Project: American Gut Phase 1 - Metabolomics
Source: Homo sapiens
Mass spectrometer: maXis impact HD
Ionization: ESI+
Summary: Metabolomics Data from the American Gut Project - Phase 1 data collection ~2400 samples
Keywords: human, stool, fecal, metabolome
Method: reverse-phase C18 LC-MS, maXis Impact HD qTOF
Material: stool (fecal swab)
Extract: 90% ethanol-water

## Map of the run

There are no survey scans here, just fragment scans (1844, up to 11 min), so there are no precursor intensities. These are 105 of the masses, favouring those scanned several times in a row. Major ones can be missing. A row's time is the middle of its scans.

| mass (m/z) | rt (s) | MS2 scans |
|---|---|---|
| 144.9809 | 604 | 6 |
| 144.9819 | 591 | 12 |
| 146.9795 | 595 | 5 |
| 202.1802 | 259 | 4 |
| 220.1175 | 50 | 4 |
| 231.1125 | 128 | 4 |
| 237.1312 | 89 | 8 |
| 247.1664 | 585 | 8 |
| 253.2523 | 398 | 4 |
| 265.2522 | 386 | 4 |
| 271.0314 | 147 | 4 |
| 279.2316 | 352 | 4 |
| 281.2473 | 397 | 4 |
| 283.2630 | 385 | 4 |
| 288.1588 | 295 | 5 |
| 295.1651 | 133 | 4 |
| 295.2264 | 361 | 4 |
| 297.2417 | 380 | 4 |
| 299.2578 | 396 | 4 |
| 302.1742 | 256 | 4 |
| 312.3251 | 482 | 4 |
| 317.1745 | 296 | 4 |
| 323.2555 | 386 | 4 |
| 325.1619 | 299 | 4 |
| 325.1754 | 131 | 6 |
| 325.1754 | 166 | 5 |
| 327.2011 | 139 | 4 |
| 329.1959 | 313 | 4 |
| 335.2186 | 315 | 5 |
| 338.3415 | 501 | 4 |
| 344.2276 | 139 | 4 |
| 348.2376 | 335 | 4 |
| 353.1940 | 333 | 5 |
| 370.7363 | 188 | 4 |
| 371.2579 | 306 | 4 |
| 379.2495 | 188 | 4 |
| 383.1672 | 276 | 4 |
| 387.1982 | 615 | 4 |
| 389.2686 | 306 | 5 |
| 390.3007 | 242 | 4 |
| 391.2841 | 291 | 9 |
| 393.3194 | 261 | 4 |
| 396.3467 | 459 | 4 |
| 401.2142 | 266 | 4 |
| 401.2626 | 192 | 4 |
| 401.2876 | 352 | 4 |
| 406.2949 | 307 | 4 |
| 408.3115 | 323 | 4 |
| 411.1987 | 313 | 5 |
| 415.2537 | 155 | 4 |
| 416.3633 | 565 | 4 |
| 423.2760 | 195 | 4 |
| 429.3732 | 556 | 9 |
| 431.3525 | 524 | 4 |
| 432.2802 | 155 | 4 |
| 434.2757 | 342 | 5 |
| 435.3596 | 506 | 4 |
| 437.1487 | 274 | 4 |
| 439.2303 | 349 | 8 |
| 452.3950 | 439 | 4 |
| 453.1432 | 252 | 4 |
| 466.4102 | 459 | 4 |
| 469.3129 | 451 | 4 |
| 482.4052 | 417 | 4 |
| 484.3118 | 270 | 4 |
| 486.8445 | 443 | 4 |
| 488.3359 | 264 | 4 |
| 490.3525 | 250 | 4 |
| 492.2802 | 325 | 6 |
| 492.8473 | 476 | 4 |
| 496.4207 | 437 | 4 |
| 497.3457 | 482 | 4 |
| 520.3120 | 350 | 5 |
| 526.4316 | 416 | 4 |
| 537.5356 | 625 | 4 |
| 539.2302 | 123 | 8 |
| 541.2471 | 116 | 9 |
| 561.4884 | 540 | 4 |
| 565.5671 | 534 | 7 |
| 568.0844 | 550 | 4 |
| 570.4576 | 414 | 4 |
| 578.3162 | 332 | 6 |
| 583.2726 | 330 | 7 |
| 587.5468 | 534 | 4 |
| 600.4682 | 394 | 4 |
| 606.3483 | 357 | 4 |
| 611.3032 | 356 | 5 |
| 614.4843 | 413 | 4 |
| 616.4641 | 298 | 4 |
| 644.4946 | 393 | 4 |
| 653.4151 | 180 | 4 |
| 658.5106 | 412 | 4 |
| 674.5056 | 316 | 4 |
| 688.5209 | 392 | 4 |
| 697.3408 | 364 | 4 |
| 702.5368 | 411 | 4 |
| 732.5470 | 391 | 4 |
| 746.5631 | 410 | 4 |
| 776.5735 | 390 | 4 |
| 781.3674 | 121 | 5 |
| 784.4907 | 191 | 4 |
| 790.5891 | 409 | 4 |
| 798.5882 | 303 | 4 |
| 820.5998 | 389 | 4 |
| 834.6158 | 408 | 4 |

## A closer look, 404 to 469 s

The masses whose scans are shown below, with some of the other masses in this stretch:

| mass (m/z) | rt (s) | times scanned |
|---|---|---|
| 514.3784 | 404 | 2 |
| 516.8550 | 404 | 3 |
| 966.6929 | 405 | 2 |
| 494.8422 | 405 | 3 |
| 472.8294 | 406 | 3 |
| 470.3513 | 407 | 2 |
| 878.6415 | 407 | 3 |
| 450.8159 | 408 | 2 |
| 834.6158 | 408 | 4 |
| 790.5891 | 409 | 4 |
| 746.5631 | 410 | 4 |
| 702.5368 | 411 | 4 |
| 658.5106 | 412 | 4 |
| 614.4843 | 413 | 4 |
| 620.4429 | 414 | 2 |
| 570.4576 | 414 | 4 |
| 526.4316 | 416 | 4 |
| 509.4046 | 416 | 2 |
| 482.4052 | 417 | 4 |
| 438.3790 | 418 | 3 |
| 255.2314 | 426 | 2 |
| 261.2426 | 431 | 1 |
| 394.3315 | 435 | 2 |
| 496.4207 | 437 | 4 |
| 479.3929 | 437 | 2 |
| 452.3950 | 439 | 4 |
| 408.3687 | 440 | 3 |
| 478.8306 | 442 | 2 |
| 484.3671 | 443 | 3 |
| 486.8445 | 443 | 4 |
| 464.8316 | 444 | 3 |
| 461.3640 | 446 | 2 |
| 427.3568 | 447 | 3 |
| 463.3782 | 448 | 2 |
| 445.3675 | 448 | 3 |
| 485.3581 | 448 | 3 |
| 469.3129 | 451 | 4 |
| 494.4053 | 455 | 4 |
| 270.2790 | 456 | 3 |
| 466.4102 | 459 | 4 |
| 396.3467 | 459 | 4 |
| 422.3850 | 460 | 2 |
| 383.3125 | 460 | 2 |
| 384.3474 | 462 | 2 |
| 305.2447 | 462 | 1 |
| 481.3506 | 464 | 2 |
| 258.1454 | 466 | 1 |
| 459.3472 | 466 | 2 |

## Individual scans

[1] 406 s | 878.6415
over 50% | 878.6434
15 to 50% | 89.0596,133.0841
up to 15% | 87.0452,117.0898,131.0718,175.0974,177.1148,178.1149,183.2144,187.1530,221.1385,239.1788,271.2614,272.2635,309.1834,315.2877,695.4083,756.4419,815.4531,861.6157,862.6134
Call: Best ion formula, uncertain: C43H92NO16+.
Assigned peaks: 89.0596 = C4H9O2+; 117.0898 = C6H13O2+; 221.1385 = C10H21O5+; 239.1788 = C18H23+; 271.2614 = C17H35O2+; 309.1834 = C21H25O2+; 315.2877 = C19H39O3+; 861.6157 = C43H89O16+ (NH3 lost); 878.6434 = precursor

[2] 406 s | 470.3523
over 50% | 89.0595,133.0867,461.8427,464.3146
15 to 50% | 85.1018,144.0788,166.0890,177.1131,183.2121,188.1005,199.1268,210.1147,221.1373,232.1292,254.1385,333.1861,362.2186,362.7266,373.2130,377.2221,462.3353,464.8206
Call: Small ions: 89.0595 C4H9O2+. Possible markers: 89.0595 (polyethylene glycol unit). Formula: undetermined. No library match.

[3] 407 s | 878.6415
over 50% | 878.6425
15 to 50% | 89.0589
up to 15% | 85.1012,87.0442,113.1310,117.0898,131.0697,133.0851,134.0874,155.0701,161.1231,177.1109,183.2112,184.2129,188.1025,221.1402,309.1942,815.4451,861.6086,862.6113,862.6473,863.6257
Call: Best ion formula, uncertain: C43H92NO16+.
Assigned peaks: 85.1012 = C6H13+; 87.0442 = C4H7O2+; 89.0589 = C4H9O2+; 117.0898 = C6H13O2+; 131.0697 = C6H11O3+; 155.0701 = C8H11O3+; 183.2112 = C13H27+; 221.1402 = C13H19NO2+•; 861.6086 = C43H89O16+ (NH3 lost); 878.6425 = precursor
Possible structures for C43H88O16 [M+NH4]+ (probability): CCCCCCCCCCCCCOCCOCCOCCOCCOCCOCCOCCOCCOCCOCCOCCOCCOCCOCCOCCO (36%); CC(C)CCCCCCCCCCOCCOCCOCCOCCOCCOCCOCCOCCOCCOCCOCCOCCOCCOCCOCCO (7%); other (57%)

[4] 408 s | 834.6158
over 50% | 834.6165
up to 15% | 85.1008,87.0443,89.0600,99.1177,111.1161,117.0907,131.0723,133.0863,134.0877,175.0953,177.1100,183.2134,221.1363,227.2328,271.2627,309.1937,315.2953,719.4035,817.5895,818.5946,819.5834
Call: Tentatively CCCCCCCCCCCCCOCCOCCOCCOCCOCCOCCOCCOCCOCCOCCOCCOCCOCCOCCO or a related isomer (C41H84O15, [M+NH4]+). Likely class: Organooxygen compounds.
Assigned peaks: 85.1008 = C6H13+; 87.0443 = C4H7O2+; 89.0600 = C4H9O2+; 111.1161 = C8H15+; 117.0907 = C6H13O2+; 175.0953 = C8H15O4+; 271.2627 = C17H35O2+; 834.6165 = precursor
Possible structures for C41H84O15 [M+NH4]+ (probability): CCCCCCCCCCCCCOCCOCCOCCOCCOCCOCCOCCOCCOCCOCCOCCOCCOCCOCCO (37%); CC(C)CCCCCCCCCCOCCOCCOCCOCCOCCOCCOCCOCCOCCOCCOCCOCCOCCOCCO (5%); other (58%)

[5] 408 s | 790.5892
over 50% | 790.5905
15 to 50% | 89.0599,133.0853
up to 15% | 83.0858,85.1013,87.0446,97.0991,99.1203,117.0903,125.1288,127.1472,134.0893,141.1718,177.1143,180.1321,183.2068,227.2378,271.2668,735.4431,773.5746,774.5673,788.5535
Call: Best ion formula, uncertain: C39H84NO14+. This scan alone may not settle the call.
Assigned peaks: 83.0858 = C6H11+; 85.1013 = C6H13+; 87.0446 = C4H7O2+; 89.0599 = C4H9O2+; 117.0903 = C6H13O2+; 127.1472 = C9H19+; 790.5905 = precursor

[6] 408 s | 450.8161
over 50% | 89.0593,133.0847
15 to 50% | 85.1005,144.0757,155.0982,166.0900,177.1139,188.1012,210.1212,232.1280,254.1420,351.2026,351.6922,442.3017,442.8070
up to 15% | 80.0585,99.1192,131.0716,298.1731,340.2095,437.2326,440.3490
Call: Small ions: 144.0757 C5H10N3O2+, 89.0593 C4H9O2+, 85.1005 C6H13+. Possible markers: 89.0593 (polyethylene glycol unit). Formula: undetermined. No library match.

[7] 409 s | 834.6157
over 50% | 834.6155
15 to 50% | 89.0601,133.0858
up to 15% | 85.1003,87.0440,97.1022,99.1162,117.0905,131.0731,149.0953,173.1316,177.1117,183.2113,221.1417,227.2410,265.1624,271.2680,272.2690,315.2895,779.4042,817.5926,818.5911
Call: Tentatively CCCCCCCCCCCCCOCCOCCOCCOCCOCCOCCOCCOCCOCCOCCOCCOCCOCCOCCO or a related isomer (C41H84O15, [M+NH4]+). Likely class: Organooxygen compounds.
Assigned peaks: 85.1003 = C6H13+; 87.0440 = C4H7O2+; 89.0601 = C4H9O2+; 99.1162 = C7H15+; 117.0905 = C6H13O2+; 149.0953 = C10H13O+; 173.1316 = C13H17+; 315.2895 = C19H39O3+; 834.6155 = precursor
Possible structures for C41H84O15 [M+NH4]+ (probability): CCCCCCCCCCCCCOCCOCCOCCOCCOCCOCCOCCOCCOCCOCCOCCOCCOCCOCCO (37%); CC(C)CCCCCCCCCCOCCOCCOCCOCCOCCOCCOCCOCCOCCOCCOCCOCCOCCOCCO (5%); other (58%)

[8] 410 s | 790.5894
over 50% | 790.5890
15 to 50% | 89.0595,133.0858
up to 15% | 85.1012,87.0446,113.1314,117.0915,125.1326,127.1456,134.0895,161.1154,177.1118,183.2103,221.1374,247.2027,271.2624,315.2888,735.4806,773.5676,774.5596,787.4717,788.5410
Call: Likely formula C39H80O14 ([M+NH4]+, ion C39H84NO14+). Likely class: Organooxygen compounds.
Assigned peaks: 85.1012 = C6H13+; 87.0446 = C4H7O2+; 89.0595 = C4H9O2+; 113.1314 = C8H17+; 117.0915 = C6H13O2+; 125.1326 = C9H17+; 183.2103 = C13H27+; 221.1374 = C10H21O5+; 271.2624 = C17H35O2+; 315.2888 = C19H39O3+; 790.5890 = precursor
Possible structures for C39H80O14 [M+NH4]+ (probability): CCCCCCCCCCCCCOCCOCCOCCOCCOCCOCCOCCOCCOCCOCCOCCOCCOCCO (37%); CC(C)CCCCCCCCCCOCCOCCOCCOCCOCCOCCOCCOCCOCCOCCOCCOCCOCCO (6%); other (57%)

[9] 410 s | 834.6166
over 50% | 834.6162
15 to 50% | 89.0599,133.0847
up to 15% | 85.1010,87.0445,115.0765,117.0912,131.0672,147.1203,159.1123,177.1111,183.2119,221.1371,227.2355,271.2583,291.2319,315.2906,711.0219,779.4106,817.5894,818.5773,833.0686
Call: Best ion formula, uncertain: C41H88NO15+.
Assigned peaks: 85.1010 = C6H13+; 87.0445 = C4H7O2+; 89.0599 = C4H9O2+; 117.0912 = C6H13O2+; 221.1371 = C10H21O5+; 227.2355 = C15H31O+; 291.2319 = C19H31O2+; 315.2906 = C22H37N+•; 817.5894 = C41H85O15+ (NH3 lost); 834.6162 = precursor
Possible structures for C41H84O15 [M+NH4]+ (probability): CCCCCCCCCCCCCOCCOCCOCCOCCOCCOCCOCCOCCOCCOCCOCCOCCOCCOCCO (32%); CC(C)CCCCCCCCCCOCCOCCOCCOCCOCCOCCOCCOCCOCCOCCOCCOCCOCCOCCO (5%); other (63%)

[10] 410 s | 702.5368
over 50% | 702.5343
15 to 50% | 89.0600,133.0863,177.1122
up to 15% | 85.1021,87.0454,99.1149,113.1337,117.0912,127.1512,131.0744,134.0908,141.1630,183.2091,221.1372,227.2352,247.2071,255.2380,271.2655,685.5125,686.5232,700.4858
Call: Best ion formula, uncertain: C35H76NO12+. This scan alone may not settle the call.
Assigned peaks: 89.0600 = C4H9O2+; 117.0912 = C6H13O2+; 141.1630 = C10H21+; 221.1372 = C10H21O5+; 702.5343 = precursor
Possible structures for C35H72O12 [M+NH4]+ (probability): CCCCCCCCCCCCCOCCOCCOCCOCCOCCOCCOCCOCCOCCOCCOCCO (13%); other (87%)

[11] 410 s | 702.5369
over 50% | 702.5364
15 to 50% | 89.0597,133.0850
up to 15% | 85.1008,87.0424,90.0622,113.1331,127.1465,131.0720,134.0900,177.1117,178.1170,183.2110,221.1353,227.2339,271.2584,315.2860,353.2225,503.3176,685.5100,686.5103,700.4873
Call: Tentatively CCCCCCCCCCCCCOCCOCCOCCOCCOCCOCCOCCOCCOCCOCCOCCO or a related isomer (C35H72O12, [M+NH4]+). Likely class: Organooxygen compounds.
Assigned peaks: 85.1008 = C6H13+; 89.0597 = C4H9O2+; 113.1331 = C8H17+; 183.2110 = C13H27+; 685.5100 = C35H73O12+ (NH3 lost); 702.5364 = precursor
Possible structures for C35H72O12 [M+NH4]+ (probability): CCCCCCCCCCCCCOCCOCCOCCOCCOCCOCCOCCOCCOCCOCCOCCO (41%); CC(C)CCCCCCCCCCOCCOCCOCCOCCOCCOCCOCCOCCOCCOCCOCCO (7%); other (52%)

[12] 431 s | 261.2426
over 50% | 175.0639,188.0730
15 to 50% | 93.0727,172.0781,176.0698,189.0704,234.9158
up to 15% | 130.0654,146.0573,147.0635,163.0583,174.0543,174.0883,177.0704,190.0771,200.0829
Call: Best ion formula, uncertain: C15H33O3+. Another ion of the same compound would help confirm this.

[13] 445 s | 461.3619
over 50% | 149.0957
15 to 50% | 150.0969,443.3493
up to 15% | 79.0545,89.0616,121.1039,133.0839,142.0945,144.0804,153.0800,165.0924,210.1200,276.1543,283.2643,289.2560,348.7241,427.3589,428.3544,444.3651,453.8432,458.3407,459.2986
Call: Composition C29H49O4+; not identified further.
Assigned peaks: 149.0957 = C10H13O+; 443.3493 = C29H47O3+ (H2O lost)

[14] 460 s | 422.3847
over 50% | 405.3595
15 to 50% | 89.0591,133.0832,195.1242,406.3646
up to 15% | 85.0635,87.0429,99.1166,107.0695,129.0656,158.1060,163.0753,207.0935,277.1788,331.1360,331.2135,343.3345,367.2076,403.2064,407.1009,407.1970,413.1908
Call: Best ion formula, uncertain: C23H52NO5+. This scan alone may not settle the call.

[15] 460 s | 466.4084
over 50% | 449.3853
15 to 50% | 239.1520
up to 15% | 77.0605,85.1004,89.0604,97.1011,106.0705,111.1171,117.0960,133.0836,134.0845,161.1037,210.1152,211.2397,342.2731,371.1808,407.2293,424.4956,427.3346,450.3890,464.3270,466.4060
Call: Composition C25H56NO6+; not identified further. This scan alone may not settle the call.

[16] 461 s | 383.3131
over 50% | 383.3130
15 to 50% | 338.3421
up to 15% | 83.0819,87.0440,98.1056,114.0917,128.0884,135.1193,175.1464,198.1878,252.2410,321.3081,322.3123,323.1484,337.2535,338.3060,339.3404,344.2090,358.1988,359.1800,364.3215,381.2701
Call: Best ion formula, uncertain: C21H44NaO4+. Another ion of the same compound would help confirm this.

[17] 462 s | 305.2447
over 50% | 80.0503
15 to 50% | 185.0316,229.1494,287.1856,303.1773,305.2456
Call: Composition C18H34NaO2+; not identified further. Another ion of the same compound would help confirm this.

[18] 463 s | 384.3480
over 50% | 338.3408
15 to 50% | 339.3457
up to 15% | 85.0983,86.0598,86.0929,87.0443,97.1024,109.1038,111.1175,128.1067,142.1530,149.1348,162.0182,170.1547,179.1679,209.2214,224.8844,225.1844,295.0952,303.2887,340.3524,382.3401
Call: Best ion formula, uncertain: C23H46NO3+.
Assigned peaks: 86.0598 = C4H8NO+; 87.0443 = C4H7O2+; 111.1175 = C8H15+; 128.1067 = C7H14NO+; 225.1844 = C14H25O2+; 303.2887 = C18H39O3+ (C5H7N lost); 338.3408 = C22H44NO+ (CH2O2 lost)

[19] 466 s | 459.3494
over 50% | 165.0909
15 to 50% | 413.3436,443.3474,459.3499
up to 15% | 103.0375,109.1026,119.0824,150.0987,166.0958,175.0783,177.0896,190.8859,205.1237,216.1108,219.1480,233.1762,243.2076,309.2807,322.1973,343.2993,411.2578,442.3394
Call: Mass differences fit CH2O2 to 413.3436. Small ions: 165.0909 C10H13O2+. Formula: undetermined. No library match.

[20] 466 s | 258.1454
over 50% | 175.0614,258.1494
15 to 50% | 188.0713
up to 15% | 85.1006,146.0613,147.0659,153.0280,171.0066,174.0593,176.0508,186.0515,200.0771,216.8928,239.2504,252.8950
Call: Small ions: 147.0659 C7H7N4+, 85.1006 C6H13+. Formula: undetermined. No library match.

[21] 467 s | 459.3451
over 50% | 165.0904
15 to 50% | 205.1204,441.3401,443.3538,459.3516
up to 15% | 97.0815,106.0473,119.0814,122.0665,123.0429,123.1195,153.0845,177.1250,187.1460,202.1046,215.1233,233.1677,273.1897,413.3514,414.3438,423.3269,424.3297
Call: Composition C29H47O4+; not identified further. This scan alone may not settle the call.

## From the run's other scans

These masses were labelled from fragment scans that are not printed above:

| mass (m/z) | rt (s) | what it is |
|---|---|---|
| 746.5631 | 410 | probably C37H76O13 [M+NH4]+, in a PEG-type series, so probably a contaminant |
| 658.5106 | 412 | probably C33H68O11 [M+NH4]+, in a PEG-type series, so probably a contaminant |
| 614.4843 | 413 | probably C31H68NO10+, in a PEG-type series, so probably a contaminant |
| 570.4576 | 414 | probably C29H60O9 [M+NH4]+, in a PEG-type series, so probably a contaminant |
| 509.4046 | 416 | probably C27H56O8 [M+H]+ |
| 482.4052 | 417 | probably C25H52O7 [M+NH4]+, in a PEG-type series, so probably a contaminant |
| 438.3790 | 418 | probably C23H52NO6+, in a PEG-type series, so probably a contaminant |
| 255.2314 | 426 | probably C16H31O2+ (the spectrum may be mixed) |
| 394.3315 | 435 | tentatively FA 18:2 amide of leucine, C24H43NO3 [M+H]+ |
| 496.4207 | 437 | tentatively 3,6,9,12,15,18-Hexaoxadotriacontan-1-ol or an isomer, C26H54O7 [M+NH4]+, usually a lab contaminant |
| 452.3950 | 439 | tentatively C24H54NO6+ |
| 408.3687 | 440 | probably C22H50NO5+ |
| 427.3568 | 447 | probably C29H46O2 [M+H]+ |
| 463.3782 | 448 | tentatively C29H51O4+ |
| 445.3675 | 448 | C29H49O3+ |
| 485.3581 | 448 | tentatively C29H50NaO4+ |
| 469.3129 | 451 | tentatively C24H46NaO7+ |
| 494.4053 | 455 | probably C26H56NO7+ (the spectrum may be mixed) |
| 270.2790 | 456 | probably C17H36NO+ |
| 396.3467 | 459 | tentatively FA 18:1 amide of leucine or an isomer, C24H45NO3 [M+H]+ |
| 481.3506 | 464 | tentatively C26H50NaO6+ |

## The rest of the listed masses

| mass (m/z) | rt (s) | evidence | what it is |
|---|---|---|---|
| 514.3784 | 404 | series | probably an ethoxylated polymer, one of a series with steps of C2H4O |
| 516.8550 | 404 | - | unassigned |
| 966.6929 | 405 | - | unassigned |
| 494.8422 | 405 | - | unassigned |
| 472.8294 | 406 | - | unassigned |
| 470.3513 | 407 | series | probably an ethoxylated polymer, one of a series with steps of C2H4O |
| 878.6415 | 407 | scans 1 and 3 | tentatively C43H92NO16+, in a PEG-type series, so probably a contaminant |
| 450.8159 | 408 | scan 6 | unassigned |
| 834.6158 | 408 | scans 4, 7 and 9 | tentatively CCCCCCCCCCCCCOCCOCCOCCOCCOCCOCCOCCOCCOCCOCCOCCOCCOCCOCCO or an isomer, C41H84O15 [M+NH4]+, usually a lab contaminant |
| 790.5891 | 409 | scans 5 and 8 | probably C39H80O14 [M+NH4]+, in a PEG-type series, so probably a contaminant |
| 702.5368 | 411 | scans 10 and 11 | tentatively CCCCCCCCCCCCCOCCOCCOCCOCCOCCOCCOCCOCCOCCOCCOCCO or an isomer, C35H72O12 [M+NH4]+, usually a lab contaminant |
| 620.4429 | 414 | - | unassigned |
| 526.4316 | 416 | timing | probably [M+NH4]+ of the molecule that gives 509.4046 (C27H56O8) |
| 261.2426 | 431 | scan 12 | tentatively C15H33O3+ |
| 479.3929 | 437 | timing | probably [M+H]+ of the molecule that gives 496.4207 (tentatively 3,6,9,12,15,18-Hexaoxadotriacontan-1-ol or an isomer), usually a lab contaminant |
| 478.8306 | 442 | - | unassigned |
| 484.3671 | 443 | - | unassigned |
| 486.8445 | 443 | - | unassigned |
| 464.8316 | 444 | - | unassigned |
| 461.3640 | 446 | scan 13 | C29H49O4+ |
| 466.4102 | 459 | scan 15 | probably C25H56NO6+ |
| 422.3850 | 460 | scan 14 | tentatively C23H52NO5+ |
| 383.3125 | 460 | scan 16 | tentatively C21H44NaO4+ |
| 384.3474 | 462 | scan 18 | tentatively C23H46NO3+ |
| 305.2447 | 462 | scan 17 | probably C18H34NaO2+ |
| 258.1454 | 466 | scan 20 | unassigned |
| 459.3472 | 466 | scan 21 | probably C29H47O4+ |

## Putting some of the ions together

- At 416 s, 2 masses probably come from one molecule, C27H56O8: 509.4046 [M+H]+ and 526.4316 [M+NH4]+.
- At 437 s, 2 masses probably come from one molecule, tentatively 3,6,9,12,15,18-Hexaoxadotriacontan-1-ol or an isomer (C26H54O7), usually a lab contaminant: 496.4207 [M+NH4]+ and 479.3929 [M+H]+.